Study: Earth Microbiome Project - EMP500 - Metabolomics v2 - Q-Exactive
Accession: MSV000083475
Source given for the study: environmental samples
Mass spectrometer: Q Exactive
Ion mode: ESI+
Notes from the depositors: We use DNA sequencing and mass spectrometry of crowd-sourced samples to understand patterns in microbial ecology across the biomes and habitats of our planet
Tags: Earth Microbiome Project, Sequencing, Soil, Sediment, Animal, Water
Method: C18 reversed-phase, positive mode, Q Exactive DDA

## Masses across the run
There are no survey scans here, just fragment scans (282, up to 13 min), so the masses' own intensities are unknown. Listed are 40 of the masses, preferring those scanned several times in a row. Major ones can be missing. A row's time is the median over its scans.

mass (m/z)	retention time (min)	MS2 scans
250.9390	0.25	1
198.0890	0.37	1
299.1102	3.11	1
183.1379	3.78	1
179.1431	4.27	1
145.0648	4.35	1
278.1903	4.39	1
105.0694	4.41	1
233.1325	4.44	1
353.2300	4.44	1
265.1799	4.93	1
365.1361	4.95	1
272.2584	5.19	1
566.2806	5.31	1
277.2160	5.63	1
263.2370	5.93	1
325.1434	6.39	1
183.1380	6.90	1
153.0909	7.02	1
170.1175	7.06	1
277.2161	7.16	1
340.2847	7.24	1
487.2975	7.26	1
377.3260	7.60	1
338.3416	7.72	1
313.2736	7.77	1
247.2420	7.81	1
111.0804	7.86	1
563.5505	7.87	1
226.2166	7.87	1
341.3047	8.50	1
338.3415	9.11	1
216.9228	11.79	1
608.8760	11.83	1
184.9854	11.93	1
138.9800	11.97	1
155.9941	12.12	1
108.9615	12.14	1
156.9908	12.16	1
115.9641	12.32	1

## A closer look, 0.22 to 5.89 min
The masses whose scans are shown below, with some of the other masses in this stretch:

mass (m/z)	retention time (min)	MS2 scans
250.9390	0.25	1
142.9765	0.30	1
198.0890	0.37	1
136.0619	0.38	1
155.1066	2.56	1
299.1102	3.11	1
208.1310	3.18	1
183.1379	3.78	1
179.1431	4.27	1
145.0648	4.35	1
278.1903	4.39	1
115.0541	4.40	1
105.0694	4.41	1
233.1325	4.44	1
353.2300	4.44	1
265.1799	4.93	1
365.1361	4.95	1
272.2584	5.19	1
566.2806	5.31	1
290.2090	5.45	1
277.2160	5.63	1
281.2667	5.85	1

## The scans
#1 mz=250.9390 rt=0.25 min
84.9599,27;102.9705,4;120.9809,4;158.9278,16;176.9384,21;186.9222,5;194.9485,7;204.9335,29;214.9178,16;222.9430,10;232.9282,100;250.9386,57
Likely inorganic or metal-containing ion.

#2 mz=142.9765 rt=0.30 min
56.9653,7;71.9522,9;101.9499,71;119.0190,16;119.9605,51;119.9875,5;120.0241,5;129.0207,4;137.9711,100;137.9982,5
Likely inorganic or metal-containing ion.

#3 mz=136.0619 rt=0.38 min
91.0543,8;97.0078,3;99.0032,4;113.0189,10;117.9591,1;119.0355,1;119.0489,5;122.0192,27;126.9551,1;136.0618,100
Composition C5H6N5+; not identified further.

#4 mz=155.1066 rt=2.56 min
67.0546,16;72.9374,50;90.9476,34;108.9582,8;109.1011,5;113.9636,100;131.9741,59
C9H15O2+; most likely C9H14O2 as [M+H]+. No structure assigned. Some main peaks are unassigned, so the spectrum may be mixed.

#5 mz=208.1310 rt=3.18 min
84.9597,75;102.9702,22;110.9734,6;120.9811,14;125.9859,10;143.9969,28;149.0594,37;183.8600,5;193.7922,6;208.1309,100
Composition C10H19NNaO2+; not identified further. This ion alone may not settle the call. Some main peaks are unassigned, so the spectrum may be mixed.

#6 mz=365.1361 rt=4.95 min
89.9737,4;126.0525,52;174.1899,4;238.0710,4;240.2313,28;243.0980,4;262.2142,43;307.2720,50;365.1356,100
Composition C20H22NaO5+; not identified further. This ion alone may not settle the call.

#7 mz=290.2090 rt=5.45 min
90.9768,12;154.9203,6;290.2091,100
Composition C16H29NNaO2+; not identified further. This ion alone may not settle the call.

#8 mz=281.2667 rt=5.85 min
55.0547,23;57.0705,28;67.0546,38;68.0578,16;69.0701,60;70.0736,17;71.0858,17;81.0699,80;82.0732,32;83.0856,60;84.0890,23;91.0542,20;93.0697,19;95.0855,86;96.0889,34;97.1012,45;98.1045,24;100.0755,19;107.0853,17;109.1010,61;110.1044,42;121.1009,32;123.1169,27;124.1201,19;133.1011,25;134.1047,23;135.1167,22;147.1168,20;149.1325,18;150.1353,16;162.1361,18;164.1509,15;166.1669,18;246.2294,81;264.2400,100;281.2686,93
Composition C18H34NO+; not identified further. Class: Fatty Acyls. What was isolated is the M+1 isotope of that ion.

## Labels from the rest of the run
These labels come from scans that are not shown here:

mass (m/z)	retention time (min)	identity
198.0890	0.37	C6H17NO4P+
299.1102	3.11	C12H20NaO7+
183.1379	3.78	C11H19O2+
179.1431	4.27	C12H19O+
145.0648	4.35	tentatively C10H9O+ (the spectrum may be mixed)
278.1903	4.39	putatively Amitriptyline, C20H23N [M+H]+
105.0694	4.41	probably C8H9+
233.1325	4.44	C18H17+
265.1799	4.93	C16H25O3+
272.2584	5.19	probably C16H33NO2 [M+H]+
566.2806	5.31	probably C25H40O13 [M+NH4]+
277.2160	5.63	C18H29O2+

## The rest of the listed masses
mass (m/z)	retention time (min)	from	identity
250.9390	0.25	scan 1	probably an inorganic or metal-containing ion
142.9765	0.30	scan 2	probably an inorganic or metal-containing ion
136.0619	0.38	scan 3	probably C5H6N5+
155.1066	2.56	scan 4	probably C9H14O2 [M+H]+ (the spectrum may be mixed)
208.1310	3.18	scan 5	probably C10H19NNaO2+ (the spectrum may be mixed)
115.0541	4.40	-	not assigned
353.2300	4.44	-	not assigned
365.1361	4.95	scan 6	probably C20H22NaO5+
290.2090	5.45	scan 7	probably C16H29NNaO2+
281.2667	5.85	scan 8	perhaps an isotope peak of C18H34NO+